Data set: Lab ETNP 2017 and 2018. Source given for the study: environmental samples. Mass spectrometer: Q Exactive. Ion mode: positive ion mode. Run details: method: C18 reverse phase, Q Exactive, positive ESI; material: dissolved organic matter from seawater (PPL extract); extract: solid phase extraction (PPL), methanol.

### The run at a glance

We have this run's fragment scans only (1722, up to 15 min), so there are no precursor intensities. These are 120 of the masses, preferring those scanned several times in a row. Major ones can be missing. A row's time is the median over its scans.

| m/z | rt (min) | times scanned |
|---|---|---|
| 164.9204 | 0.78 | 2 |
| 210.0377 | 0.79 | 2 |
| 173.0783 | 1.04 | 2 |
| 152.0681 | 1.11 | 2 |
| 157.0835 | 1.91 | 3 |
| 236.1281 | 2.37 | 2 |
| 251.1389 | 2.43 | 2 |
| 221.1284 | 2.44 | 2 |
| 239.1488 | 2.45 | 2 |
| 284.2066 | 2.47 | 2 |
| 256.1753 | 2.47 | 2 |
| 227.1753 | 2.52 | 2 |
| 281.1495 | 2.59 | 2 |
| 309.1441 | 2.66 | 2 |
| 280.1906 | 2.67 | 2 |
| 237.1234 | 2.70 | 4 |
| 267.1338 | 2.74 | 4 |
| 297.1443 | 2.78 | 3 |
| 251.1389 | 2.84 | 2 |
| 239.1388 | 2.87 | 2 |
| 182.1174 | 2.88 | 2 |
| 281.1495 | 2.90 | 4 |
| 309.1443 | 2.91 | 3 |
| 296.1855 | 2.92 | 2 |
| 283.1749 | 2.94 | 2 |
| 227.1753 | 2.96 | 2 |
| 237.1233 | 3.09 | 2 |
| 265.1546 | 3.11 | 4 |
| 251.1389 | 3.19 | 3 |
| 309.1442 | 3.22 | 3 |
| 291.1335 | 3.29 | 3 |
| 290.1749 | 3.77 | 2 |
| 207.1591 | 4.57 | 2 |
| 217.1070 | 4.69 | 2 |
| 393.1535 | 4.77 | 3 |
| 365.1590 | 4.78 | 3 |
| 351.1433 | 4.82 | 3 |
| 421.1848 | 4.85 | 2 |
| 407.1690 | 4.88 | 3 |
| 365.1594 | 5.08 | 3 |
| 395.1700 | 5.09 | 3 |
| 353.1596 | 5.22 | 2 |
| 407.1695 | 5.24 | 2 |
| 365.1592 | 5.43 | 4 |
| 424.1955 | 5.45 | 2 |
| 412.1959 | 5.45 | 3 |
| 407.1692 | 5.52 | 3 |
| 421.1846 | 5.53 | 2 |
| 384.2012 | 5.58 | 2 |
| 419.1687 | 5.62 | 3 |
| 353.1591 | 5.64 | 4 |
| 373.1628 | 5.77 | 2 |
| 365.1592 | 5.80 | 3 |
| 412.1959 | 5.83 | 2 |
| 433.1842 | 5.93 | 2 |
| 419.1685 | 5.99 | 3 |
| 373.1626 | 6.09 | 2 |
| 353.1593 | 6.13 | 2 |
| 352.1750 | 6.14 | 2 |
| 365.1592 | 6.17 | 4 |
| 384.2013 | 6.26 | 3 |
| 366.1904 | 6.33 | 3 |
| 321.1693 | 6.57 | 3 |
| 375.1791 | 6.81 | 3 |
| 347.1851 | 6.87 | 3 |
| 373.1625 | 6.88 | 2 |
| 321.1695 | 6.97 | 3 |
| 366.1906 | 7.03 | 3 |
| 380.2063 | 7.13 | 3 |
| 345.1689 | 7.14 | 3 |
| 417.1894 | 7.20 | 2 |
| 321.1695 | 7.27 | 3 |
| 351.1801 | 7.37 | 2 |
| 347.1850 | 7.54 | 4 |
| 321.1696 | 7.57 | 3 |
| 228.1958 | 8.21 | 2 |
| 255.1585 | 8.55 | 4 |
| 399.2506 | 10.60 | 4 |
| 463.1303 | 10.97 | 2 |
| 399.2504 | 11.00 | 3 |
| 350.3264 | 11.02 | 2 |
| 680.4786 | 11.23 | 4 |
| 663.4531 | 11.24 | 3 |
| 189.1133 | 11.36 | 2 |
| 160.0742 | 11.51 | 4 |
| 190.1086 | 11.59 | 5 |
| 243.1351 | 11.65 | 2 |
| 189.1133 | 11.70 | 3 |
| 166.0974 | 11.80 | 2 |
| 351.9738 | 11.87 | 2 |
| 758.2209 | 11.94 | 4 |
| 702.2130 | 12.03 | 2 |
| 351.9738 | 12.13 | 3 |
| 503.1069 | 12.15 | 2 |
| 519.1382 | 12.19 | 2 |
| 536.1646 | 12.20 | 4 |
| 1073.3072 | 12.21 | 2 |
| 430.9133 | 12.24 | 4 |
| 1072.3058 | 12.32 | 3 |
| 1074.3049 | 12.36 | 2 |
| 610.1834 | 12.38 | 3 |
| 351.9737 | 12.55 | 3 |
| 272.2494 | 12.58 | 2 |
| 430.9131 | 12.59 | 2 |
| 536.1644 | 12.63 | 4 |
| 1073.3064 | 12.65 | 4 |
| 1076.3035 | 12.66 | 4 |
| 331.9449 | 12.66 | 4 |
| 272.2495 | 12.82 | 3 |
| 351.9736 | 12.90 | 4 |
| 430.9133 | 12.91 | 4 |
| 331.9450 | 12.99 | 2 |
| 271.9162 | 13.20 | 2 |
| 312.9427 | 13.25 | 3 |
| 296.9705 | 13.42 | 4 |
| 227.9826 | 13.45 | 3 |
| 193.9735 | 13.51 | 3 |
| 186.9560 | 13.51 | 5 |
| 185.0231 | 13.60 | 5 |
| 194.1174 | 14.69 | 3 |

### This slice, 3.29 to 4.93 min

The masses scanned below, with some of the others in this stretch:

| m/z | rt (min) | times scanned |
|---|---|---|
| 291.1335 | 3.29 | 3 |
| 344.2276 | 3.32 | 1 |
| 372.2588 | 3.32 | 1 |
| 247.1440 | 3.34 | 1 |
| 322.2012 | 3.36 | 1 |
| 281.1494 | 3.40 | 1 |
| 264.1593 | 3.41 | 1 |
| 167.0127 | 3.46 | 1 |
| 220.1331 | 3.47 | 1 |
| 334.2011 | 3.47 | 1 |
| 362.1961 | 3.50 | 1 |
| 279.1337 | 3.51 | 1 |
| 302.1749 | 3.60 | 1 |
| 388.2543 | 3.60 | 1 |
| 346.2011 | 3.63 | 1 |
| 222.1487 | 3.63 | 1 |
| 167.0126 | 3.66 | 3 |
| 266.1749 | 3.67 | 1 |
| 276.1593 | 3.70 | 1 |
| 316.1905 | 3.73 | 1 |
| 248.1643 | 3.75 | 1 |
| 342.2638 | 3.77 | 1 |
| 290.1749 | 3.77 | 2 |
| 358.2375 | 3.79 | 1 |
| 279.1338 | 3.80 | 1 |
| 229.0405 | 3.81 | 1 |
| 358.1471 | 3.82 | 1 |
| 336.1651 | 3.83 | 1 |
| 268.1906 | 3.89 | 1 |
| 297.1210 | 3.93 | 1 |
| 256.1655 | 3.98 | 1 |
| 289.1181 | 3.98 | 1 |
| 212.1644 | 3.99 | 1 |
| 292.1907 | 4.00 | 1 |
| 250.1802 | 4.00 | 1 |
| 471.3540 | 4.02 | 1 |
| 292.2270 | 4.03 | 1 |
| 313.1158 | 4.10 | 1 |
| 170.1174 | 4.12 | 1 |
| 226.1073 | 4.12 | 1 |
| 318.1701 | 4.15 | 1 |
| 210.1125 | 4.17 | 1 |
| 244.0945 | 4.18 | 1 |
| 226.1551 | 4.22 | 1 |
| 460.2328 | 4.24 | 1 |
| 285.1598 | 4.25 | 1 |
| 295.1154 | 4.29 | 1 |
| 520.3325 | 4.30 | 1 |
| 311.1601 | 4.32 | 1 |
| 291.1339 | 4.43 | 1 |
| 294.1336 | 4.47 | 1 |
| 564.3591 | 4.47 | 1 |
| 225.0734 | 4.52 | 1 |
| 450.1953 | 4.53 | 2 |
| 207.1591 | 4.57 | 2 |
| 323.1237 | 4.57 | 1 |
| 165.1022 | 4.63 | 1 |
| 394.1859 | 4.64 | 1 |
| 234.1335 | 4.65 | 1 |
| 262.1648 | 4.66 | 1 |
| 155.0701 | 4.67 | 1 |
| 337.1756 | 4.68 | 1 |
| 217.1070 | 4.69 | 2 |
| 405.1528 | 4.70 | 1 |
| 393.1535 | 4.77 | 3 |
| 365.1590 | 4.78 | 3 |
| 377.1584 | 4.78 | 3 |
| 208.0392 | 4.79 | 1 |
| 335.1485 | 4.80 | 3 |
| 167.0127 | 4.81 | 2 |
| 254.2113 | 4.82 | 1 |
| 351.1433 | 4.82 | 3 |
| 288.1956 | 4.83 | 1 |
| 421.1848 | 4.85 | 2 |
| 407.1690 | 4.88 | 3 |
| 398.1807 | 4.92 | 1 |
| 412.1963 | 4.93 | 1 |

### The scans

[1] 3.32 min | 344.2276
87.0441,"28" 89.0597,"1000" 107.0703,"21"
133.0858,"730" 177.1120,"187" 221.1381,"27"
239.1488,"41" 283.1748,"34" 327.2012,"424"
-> Best structure, with high confidence: heptaethylene glycol, OCCOCCOCCOCCOCCOCCOCCO (C14H30O8, [M+NH4]+). Class: Organooxygen compounds.
Peaks:
- 327.2012 C14H31O8+ (loss of NH3)
- 239.1488 C10H23O6+ (*OCCOCCOCCOCCOCCO)
- 177.1120 C8H17O4+ (*CCOCCOCCOCCO)
- 133.0858 C6H13O3+ (*CCOCCOCCO)
- 89.0597 C4H9O2+ (*CCOCCO)
Ranked candidates for C14H30O8 [M+NH4]+:
- heptaethylene glycol, OCCOCCOCCOCCOCCOCCOCCO (96%)
- other (4%)

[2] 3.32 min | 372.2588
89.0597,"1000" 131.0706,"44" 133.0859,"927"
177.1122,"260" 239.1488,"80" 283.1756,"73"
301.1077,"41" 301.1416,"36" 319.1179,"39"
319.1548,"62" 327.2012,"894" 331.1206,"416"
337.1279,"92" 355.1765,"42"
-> Ion C16H38NO8+, likely [M+NH4]+ of C16H34O8; structure open. Class: Organooxygen compounds.
Peaks:
- 327.2012 C14H31O8+ (loss of C2H7N)
- 283.1756 C12H27O7+ (loss of C4H11NO)
- 239.1488 C10H23O6+ (loss of C6H15NO2)
- 177.1122 C8H17O4+
- 133.0859 C6H13O3+
- 131.0706 C6H11O3+
- 89.0597 C4H9O2+
Ranked candidates for C16H34O8 [M+NH4]+:
- CCOCCOCCOCCOCCOCCOCCOCCO (20%)
- other (80%)

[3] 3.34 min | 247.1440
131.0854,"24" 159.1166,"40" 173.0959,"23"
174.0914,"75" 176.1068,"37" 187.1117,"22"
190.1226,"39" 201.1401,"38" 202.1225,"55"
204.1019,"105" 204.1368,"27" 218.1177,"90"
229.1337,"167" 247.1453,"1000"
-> Ion formula C14H19N2O2+; adduct and structure open.
Peaks:
- 247.1453 C14H19N2O2+ precursor
- 229.1337 C14H17N2O+ (loss of H2O)
- 218.1177 C13H16NO2+ (loss of CH3N)
- 204.1019 C12H14NO2+ (loss of C2H5N)
- 202.1225 C13H16NO+ (loss of CH3NO)
- 190.1226 C12H16NO+ (loss of C2H3NO)
- 187.1117 C13H15O+ (loss of CH4N2O)
- 176.1068 C11H14NO+ (loss of C3H5NO)
- 174.0914 C11H12NO+ (loss of C3H7NO)
- 173.0959 C12H13O+ (loss of C2H6N2O)
- 159.1166 C12H15+ (loss of C2H4N2O2)
- 131.0854 C10H11+ (loss of C4H8N2O2)

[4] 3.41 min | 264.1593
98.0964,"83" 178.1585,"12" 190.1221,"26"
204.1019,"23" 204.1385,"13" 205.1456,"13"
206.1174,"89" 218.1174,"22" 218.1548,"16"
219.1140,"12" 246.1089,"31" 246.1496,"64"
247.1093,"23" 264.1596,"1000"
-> Ion formula C15H22NO3+; adduct and structure open.
Peaks:
- 264.1596 C15H22NO3+ precursor
- 246.1496 C15H20NO2+ (loss of H2O)
- 218.1548 C14H20NO+ (loss of CH2O2)
- 218.1174 C13H16NO2+ (loss of C2H6O)
- 206.1174 C12H16NO2+ (loss of C3H6O)
- 205.1456 C13H19NO+•
- 204.1385 C13H18NO+ (loss of C2H4O2)
- 204.1019 C12H14NO2+ (loss of C3H8O)
- 190.1221 C12H16NO+ (loss of C3H6O2)
- 178.1585 C12H20N+ (loss of C3H2O3)
- 98.0964 C6H12N+ (loss of C9H10O3)

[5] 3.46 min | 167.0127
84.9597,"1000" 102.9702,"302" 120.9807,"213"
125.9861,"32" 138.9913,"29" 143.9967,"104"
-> Likely inorganic or metal-containing ion.

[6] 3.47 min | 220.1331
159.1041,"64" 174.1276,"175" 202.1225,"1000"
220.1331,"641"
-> Ion formula C13H18NO2+; adduct and structure open.
Peaks:
- 220.1331 C13H18NO2+ precursor
- 202.1225 C13H16NO+ (loss of H2O)
- 174.1276 C12H16N+ (loss of CH2O2)

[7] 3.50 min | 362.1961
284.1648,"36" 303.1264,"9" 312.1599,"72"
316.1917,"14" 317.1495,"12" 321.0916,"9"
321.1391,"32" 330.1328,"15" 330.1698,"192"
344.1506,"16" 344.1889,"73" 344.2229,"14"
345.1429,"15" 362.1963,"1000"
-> Ion formula C20H28NO5+; adduct and structure open.
Peaks:
- 362.1963 C20H28NO5+ precursor
- 330.1698 C19H24NO4+ (loss of CH4O)
- 316.1917 C19H26NO3+ (loss of CH2O2)
- 312.1599 C19H22NO3+
- 284.1648 C18H22NO2+ (loss of C2H6O3)

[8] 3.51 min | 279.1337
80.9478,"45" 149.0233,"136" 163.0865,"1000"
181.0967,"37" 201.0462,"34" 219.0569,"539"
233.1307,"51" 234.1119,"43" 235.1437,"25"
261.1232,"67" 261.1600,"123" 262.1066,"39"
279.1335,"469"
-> Tentative composition C14H19N2O4+.
Peaks:
- 279.1335 C14H19N2O4+ precursor
- 261.1232 C14H17N2O3+ (loss of H2O)
- 234.1119 C13H16NO3+ (loss of CH3NO)
- 163.0865 C9H11N2O+ (loss of C5H8O3)
- 149.0233 C8H5O3+ (loss of C6H14N2O)

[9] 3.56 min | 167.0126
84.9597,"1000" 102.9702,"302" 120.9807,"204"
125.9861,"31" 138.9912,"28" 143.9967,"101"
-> Likely inorganic or metal-containing ion.

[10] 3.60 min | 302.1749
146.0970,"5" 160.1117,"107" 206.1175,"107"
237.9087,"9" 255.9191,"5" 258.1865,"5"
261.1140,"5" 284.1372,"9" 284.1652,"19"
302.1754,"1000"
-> Ion C18H24NO3+, likely [M+H]+ of C18H23NO3; structure open. Class: Piperidines.
Peaks:
- 302.1754 C18H24NO3+ precursor
- 284.1652 C18H22NO2+ (loss of H2O)
- 206.1175 C12H16NO2+ (loss of C6H8O)
- 160.1117 C11H14N+ (loss of C7H10O3)
- 146.0970 C10H12N+ (loss of C8H12O3)

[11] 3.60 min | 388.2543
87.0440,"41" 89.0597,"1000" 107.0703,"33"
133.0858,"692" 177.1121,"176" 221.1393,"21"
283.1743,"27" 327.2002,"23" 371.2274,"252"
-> Best structure, with high confidence: Octaethylene glycol, OCCOCCOCCOCCOCCOCCOCCOCCO (C16H34O9, [M+NH4]+). Class: Organooxygen compounds.
Peaks:
- 371.2274 C16H35O9+ (loss of NH3)
- 177.1121 C8H17O4+ (*CCOCCOCCOCCO)
- 133.0858 C6H13O3+ (*CCOCCOCCO)
- 89.0597 C4H9O2+ (*CCOCCO)
- 87.0440 C4H7O2+
Ranked candidates for C16H34O9 [M+NH4]+:
- Octaethylene glycol, OCCOCCOCCOCCOCCOCCOCCOCCO (91%)
- other (9%)

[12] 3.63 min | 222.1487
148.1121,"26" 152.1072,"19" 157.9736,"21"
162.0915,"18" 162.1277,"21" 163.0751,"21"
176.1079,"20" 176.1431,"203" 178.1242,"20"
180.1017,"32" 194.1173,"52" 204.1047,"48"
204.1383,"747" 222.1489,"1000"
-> Ion formula C13H20NO2+; adduct and structure open.
Peaks:
- 222.1489 C13H20NO2+ precursor
- 204.1383 C13H18NO+ (loss of H2O)
- 194.1173 C11H16NO2+ (loss of C2H4)
- 180.1017 C10H14NO2+ (loss of C3H6)
- 176.1431 C12H18N+ (loss of CH2O2)

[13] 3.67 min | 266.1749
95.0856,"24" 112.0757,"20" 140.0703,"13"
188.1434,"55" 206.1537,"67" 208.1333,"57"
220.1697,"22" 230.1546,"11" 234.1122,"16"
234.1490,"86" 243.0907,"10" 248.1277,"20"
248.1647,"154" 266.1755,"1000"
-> Ion formula C15H24NO3+; adduct and structure open.
Peaks:
- 266.1755 C15H24NO3+ precursor
- 248.1647 C15H22NO2+ (loss of H2O)
- 234.1490 C14H20NO2+ (loss of CH4O)
- 230.1546 C15H20NO+ (loss of 2 H2O)
- 220.1697 C14H22NO+ (loss of CH2O2)
- 208.1333 C12H18NO2+ (loss of C3H6O)
- 206.1537 C13H20NO+ (loss of C2H4O2)
- 188.1434 C13H18N+ (loss of C2H6O3)
- 140.0703 C7H10NO2+ (loss of C8H14O)
- 112.0757 C6H10NO+ (loss of C9H14O2)
- 95.0856 C7H11+ (loss of C8H13NO3)

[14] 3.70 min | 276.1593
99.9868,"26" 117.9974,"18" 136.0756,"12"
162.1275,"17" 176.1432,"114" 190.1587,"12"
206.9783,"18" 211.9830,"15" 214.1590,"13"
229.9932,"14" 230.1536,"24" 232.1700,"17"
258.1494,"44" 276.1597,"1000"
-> Ion formula C16H22NO3+; adduct and structure open.
Peaks:
- 276.1597 C16H22NO3+ precursor
- 258.1494 C16H20NO2+ (loss of H2O)
- 232.1700 C15H22NO+ (loss of CO2)
- 230.1536 C15H20NO+ (loss of CH2O2)
- 214.1590 C15H20N+ (loss of CH2O3)
- 190.1587 C13H20N+ (loss of C3H2O3)
- 176.1432 C12H18N+ (loss of C4H4O3)
- 162.1275 C11H16N+ (loss of C5H6O3)
- 136.0756 C8H10NO+ (loss of C8H12O2)
Ranked candidates for C16H21NO3 [M+H]+:
- Annotinine, CC1CC23C4CCCN2CC2OC2C13C1CC4OC1=O (13%)
- CCc1cc(CC)c(NC(=O)C=CC(=O)O)c(CC)c1 (in silico) (5%)
- Annotine, CC12CC34C5CCCN3CC=CC4(O)C1CC5OC2=O (5%)
- other (77%)

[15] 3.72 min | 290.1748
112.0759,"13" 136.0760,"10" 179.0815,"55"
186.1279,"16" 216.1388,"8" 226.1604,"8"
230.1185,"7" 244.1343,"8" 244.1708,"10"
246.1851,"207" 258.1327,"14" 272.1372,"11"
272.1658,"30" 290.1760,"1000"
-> Ion formula C17H24NO3+; adduct and structure open.
Peaks:
- 290.1760 C17H24NO3+ precursor
- 246.1851 C16H24NO+ (loss of CO2)
- 186.1279 C13H16N+ (loss of C4H8O3)
- 136.0760 C8H10NO+ (loss of C9H14O2)
- 112.0759 C6H10NO+ (loss of C11H14O2)

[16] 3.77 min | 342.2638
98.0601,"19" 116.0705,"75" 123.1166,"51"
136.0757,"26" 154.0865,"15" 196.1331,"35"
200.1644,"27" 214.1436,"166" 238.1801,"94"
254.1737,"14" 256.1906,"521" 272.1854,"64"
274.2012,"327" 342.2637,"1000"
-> Tentative composition C19H36NO4+.
Peaks:
- 342.2637 C19H36NO4+ precursor
- 274.2012 C14H28NO4+ (loss of C5H8)
- 272.1854 C14H26NO4+ (loss of C5H10)
- 256.1906 C14H26NO3+ (loss of C5H10O)
- 238.1801 C14H24NO2+ (loss of C5H12O2)
- 214.1436 C11H20NO3+ (loss of C8H16O)
- 200.1644 C11H22NO2+ (loss of C8H14O2)
- 196.1331 C11H18NO2+ (loss of C8H18O2)
- 136.0757 C8H10NO+
- 123.1166 C9H15+
- 116.0705 C5H10NO2+

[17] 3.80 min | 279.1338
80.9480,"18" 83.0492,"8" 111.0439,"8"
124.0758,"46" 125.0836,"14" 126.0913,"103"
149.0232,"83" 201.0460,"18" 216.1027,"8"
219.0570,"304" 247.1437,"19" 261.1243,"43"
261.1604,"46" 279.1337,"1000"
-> Tentative composition C14H19N2O4+. A better scan would help confirm this.

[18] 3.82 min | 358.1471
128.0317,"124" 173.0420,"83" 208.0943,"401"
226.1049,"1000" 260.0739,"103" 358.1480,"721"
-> Ion C14H25NNaO8+, likely [M+Na]+ of C14H25NO8; structure open.
Peaks:
- 358.1480 C14H25NNaO8+ precursor
- 260.0739 C8H15NNaO7+ (loss of C6H10O)
- 226.1049 C9H17NNaO4+ (loss of C5H8O4)
- 208.0943 C9H15NNaO3+ (loss of C5H10O5)
- 173.0420 C5H10NaO5+ (loss of C9H15NO3)
- 128.0317 C3H7NNaO3+
Ranked candidates for C14H25NO8 [M+Na]+:
- CCCCCC(=O)NC(COC1OCC(O)C(O)C1O)C(=O)O (in silico) (10%)
- other (90%)

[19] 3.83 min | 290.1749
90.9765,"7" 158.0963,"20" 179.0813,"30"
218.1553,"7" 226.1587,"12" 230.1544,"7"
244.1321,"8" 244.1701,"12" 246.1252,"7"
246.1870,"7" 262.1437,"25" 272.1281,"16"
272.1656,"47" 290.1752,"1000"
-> Tentative composition C17H24NO3+.

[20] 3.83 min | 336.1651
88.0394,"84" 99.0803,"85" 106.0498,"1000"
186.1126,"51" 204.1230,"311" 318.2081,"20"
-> Elutes with scan 18, and together they fit one molecule, C14H25NO8, as [M+Na]+ there and [M+H]+ here. That would make the ion C14H26NO8+.
Peaks:
- 204.1230 C9H18NO4+ (loss of C5H8O4)
- 186.1126 C9H16NO3+ (loss of C5H10O5)
- 106.0498 C3H8NO3+
- 99.0803 C6H11O+
- 88.0394 C3H6NO2+

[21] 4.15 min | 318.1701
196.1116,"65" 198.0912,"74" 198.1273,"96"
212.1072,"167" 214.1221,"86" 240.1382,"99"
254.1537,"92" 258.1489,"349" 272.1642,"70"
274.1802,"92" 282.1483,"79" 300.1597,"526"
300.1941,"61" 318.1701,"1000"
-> Ion formula C18H24NO4+; adduct and structure open.
Peaks:
- 318.1701 C18H24NO4+ precursor
- 300.1597 C18H22NO3+ (loss of H2O)
- 282.1483 C18H20NO2+ (loss of 2 H2O)
- 274.1802 C17H24NO2+ (loss of CO2)
- 272.1642 C17H22NO2+ (loss of CH2O2)
- 258.1489 C16H20NO2+ (loss of C2H4O2)
- 254.1537 C17H20NO+ (loss of CH2O2 + H2O)
- 240.1382 C16H18NO+ (loss of C2H6O3)
- 214.1221 C14H16NO+ (loss of C4H8O3)
- 212.1072 C14H14NO+ (loss of C4H10O3)
- 198.1273 C14H16N+ (loss of C4H8O4)
- 198.0912 C13H12NO+ (loss of C5H12O3)
- 196.1116 C14H14N+ (loss of C4H10O4)

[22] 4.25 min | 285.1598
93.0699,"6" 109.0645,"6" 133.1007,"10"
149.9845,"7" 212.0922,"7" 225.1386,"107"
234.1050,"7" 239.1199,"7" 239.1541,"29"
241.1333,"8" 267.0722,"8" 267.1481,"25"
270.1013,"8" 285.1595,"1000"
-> Ion C17H21N2O2+, likely [M+H]+ of C17H20N2O2; structure open.
Peaks:
- 285.1595 C17H21N2O2+ precursor
- 241.1333 C15H17N2O+ (loss of C2H4O)
- 239.1541 C16H19N2+ (loss of CH2O2)
- 225.1386 C15H17N2+ (loss of C2H4O2)
- 133.1007 C10H13+ (loss of C7H8N2O2)
- 109.0645 C7H9O+ (loss of C10H12N2O)
- 93.0699 C7H9+ (loss of C10H12N2O2)
Ranked candidates for C17H20N2O2 [M+H]+:
- CC(=O)C1C(c2ccccc2)c2c(n[nH]c2C)CC1(C)O (45%)
- other (55%)

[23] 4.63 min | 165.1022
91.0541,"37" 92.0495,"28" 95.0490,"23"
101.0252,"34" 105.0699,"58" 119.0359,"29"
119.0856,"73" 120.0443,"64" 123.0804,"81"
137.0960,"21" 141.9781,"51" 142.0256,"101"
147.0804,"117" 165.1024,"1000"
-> Ion C9H13N2O+, likely [M+H]+ of C9H12N2O; structure open.

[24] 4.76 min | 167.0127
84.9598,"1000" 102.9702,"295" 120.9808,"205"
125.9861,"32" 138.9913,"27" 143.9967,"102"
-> Likely inorganic or metal-containing ion.

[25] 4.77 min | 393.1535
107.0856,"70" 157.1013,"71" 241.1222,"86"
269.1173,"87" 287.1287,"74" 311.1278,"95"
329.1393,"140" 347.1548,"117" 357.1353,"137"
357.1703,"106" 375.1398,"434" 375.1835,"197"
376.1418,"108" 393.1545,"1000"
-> Ion C20H25O8+, likely [M+H]+ of C20H24O8; structure open. A better scan would help confirm this.
Peaks:
- 393.1545 C20H25O8+ precursor
- 329.1393 C19H21O5+ (loss of CH2O2 + H2O)
- 311.1278 C19H19O4+
- 287.1287 C17H19O4+ (loss of C3H6O4)
- 269.1173 C17H17O3+ (loss of C3H8O5)
- 241.1222 C16H17O2+ (loss of C4H8O6)
- 157.1013 C12H13+
- 107.0856 C8H11+

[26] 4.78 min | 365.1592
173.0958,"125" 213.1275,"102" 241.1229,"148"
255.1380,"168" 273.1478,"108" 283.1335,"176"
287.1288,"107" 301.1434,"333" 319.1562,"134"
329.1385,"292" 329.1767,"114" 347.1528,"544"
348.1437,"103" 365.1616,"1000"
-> Ion C19H25O7+, likely [M+H]+ of C19H24O7; structure open.
Peaks:
- 365.1616 C19H25O7+ precursor
- 329.1385 C19H21O5+ (loss of 2 H2O)
- 301.1434 C18H21O4+ (loss of CH2O2 + H2O)
- 287.1288 C17H19O4+ (loss of C2H6O3)
- 283.1335 C18H19O3+
- 273.1478 C17H21O3+ (loss of C2H4O4)
- 255.1380 C17H19O2+ (loss of C2H6O5)
- 241.1229 C16H17O2+ (loss of C3H8O5)
- 213.1275 C15H17O+ (loss of C4H8O6)
- 173.0958 C12H13O+ (loss of C7H12O6)

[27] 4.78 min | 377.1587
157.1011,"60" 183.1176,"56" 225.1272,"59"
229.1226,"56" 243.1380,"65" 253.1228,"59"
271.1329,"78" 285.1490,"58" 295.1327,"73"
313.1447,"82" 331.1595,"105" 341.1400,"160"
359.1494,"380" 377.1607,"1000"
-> Ion C20H25O7+, likely [M+H]+ of C20H24O7; structure open.
Peaks:
- 377.1607 C20H25O7+ precursor
- 359.1494 C20H23O6+ (loss of H2O)
- 295.1327 C19H19O3+
- 285.1490 C18H21O3+ (loss of C2H4O4)
- 271.1329 C17H19O3+ (loss of C3H6O4)
- 253.1228 C17H17O2+ (loss of C3H8O5)
- 243.1380 C16H19O2+ (loss of C4H6O5)
- 229.1226 C15H17O2+ (loss of C5H8O5)
- 225.1272 C16H17O+ (loss of C4H8O6)
- 183.1176 C14H15+ (loss of C6H10O7)
- 157.1011 C12H13+
Ranked candidates for C20H24O7 [M+H]+:
- Shinjudilactone, CC1=CC(=O)C(O)C2(C)C1CC1OC(=O)CC3C(C)C4(O)C(=O)OCC13C42 (7%)
- CC1CC23OC(=O)C4C5(O)OC(C)(CC5C)C(=O)C5=CC2C(O)C1(C)OC543 (5%)
- other (88%)

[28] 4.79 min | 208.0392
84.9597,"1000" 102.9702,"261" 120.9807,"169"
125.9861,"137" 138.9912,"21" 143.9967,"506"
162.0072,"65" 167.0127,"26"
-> Likely calcium adduct ion: CaC7H10N3O2+.

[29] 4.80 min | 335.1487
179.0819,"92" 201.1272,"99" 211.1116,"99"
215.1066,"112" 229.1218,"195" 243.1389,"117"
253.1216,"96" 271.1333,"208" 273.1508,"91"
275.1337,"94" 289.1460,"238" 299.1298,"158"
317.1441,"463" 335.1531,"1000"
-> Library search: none. No formula scored well. Losses from the precursor: CH2O2 + H2O to 271.1333.

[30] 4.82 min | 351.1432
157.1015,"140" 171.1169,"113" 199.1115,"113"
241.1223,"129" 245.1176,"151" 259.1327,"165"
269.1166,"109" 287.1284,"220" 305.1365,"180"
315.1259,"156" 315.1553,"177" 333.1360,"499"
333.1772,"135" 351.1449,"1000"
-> Ion C18H23O7+, likely [M+H]+ of C18H22O7; structure open.
Peaks:
- 351.1449 C18H23O7+ precursor
- 287.1284 C17H19O4+ (loss of CH2O2 + H2O)
- 269.1166 C17H17O3+
- 259.1327 C16H19O3+ (loss of C2H4O4)
- 245.1176 C15H17O3+ (loss of C3H6O4)
- 241.1223 C16H17O2+ (loss of C2H6O5)
- 199.1115 C14H15O+ (loss of C4H8O6)
- 171.1169 C13H15+ (loss of C5H8O7)
- 157.1015 C12H13+ (loss of C6H10O7)

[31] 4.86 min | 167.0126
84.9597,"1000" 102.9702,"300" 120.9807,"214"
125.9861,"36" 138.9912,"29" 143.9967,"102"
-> Likely inorganic or metal-containing ion.

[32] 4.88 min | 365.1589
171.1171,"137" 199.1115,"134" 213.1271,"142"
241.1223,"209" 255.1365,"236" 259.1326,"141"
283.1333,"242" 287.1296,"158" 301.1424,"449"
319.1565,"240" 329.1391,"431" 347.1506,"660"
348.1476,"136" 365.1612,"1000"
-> Ion C19H25O7+, likely [M+H]+ of C19H24O7; structure open.
Peaks:
- 365.1612 C19H25O7+ precursor
- 329.1391 C19H21O5+ (loss of 2 H2O)
- 301.1424 C18H21O4+ (loss of CH2O2 + H2O)
- 283.1333 C18H19O3+
- 259.1326 C16H19O3+ (loss of C3H6O4)
- 241.1223 C16H17O2+ (loss of C3H8O5)
- 213.1271 C15H17O+ (loss of C4H8O6)
- 199.1115 C14H15O+ (loss of C5H10O6)
- 171.1171 C13H15+ (loss of C6H10O7)

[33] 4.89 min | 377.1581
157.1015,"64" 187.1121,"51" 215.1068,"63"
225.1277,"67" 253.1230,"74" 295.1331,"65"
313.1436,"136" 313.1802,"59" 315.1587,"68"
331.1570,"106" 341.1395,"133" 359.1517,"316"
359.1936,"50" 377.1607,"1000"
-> Ion formula C20H25O7+; adduct and structure open. A better scan would help confirm this.
Peaks:
- 377.1607 C20H25O7+ precursor
- 341.1395 C20H21O5+ (loss of 2 H2O)
- 315.1587 C19H23O4+ (loss of CH2O3)
- 313.1436 C19H21O4+ (loss of CH2O2 + H2O)
- 295.1331 C19H19O3+
- 253.1230 C17H17O2+ (loss of C3H8O5)
- 225.1277 C16H17O+ (loss of C4H8O6)
- 215.1068 C14H15O2+ (loss of C6H10O5)
- 187.1121 C13H15O+ (loss of C7H10O6)
- 157.1015 C12H13+

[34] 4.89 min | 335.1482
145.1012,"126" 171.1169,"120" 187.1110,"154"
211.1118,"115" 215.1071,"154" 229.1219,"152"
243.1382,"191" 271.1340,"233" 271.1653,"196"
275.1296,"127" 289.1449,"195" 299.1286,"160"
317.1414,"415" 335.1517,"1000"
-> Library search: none. No formula scored well. By mass alone: 171.1169 C13H15+, 145.1012 C11H13+.

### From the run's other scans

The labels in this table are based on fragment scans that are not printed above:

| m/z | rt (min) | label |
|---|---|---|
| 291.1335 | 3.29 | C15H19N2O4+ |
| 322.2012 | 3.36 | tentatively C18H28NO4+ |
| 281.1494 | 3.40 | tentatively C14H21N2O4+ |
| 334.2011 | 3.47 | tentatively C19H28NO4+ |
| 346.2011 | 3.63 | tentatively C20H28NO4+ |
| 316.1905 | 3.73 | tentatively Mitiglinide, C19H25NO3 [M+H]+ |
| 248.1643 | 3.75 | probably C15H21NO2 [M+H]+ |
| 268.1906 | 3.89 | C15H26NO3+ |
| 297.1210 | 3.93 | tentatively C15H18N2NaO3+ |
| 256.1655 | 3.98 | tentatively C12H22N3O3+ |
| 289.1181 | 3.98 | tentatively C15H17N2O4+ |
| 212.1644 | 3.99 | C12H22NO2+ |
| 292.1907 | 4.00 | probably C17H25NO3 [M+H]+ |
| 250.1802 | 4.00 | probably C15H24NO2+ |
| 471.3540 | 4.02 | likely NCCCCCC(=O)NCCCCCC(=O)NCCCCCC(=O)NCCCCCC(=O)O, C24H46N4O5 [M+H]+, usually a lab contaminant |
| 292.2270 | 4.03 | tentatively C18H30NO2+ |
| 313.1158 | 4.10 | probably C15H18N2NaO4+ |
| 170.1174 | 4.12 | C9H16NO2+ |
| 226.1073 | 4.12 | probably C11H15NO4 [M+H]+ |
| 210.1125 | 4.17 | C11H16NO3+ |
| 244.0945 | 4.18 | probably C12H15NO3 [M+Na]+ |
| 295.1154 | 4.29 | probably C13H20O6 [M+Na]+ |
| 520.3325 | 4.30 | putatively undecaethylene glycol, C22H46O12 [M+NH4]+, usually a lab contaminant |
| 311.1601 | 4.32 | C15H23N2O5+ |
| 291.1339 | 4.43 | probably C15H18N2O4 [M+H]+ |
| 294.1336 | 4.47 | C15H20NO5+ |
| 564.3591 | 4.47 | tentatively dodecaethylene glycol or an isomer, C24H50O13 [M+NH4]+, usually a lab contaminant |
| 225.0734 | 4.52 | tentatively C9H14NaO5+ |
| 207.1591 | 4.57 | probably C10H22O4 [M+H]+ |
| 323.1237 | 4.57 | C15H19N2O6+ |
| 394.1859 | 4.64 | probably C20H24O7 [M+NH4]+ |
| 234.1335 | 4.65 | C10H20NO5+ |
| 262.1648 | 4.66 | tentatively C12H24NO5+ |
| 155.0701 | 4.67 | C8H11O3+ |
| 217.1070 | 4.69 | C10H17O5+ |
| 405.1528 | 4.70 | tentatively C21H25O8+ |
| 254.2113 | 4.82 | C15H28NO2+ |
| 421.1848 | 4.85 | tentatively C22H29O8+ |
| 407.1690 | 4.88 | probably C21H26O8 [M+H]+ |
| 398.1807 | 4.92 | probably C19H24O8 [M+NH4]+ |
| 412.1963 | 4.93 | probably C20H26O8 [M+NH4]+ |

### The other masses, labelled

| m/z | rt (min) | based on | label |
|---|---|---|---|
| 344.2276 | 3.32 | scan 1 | heptaethylene glycol, C14H30O8 [M+NH4]+, usually a lab contaminant |
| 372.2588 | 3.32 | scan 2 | probably C16H34O8 [M+NH4]+ |
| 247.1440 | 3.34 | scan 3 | C14H19N2O2+ |
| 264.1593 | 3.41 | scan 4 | C15H22NO3+ |
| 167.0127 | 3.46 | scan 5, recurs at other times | probably an inorganic or metal-containing ion (perhaps background, or a peak's tail) |
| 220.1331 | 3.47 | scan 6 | C13H18NO2+ |
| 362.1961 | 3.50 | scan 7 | C20H28NO5+ |
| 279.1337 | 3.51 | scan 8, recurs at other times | tentatively C14H19N2O4+ (perhaps background, or a peak's tail) |
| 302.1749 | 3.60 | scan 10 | probably C18H23NO3 [M+H]+ |
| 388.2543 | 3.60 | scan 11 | Octaethylene glycol, C16H34O9 [M+NH4]+, usually a lab contaminant |
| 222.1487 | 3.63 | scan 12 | C13H20NO2+ |
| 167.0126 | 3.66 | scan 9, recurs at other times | probably an inorganic or metal-containing ion (perhaps background, or a peak's tail) |
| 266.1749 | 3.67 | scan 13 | C15H24NO3+ |
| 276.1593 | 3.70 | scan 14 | C16H22NO3+ |
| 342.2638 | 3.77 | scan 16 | tentatively C19H36NO4+ |
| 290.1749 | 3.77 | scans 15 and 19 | C17H24NO3+ |
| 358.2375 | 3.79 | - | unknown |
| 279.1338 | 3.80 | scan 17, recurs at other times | tentatively C14H19N2O4+ (perhaps background, or a peak's tail) |
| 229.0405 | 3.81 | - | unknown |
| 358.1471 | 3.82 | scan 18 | probably C14H25NO8 [M+Na]+ |
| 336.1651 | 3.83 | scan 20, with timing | probably [M+H]+ of the molecule that gives 358.1471 (C14H25NO8) |
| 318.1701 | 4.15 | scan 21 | C18H24NO4+ |
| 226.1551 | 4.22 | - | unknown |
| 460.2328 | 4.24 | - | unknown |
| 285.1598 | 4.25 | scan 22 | probably C17H20N2O2 [M+H]+ |
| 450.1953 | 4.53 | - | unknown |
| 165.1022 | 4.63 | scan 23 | probably C9H12N2O [M+H]+ |
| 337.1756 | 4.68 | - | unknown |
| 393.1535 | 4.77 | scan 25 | probably C20H24O8 [M+H]+ |
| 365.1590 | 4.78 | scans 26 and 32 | probably C19H24O7 [M+H]+ |
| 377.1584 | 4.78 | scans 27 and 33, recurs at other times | probably C20H24O7 [M+H]+ (perhaps background, or a peak's tail) |
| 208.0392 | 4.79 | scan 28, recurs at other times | probably a calcium adduct ion (perhaps background, or a peak's tail) |
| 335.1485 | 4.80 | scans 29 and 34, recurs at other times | unknown (perhaps background, or a peak's tail) |
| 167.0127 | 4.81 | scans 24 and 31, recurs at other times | probably an inorganic or metal-containing ion (perhaps background, or a peak's tail) |
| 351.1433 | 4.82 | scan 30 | probably C18H22O7 [M+H]+ |
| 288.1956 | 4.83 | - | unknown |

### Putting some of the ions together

- At 3.82 min, 2 masses probably come from one molecule, C14H25NO8: 358.1471 [M+Na]+ and 336.1651 [M+H]+.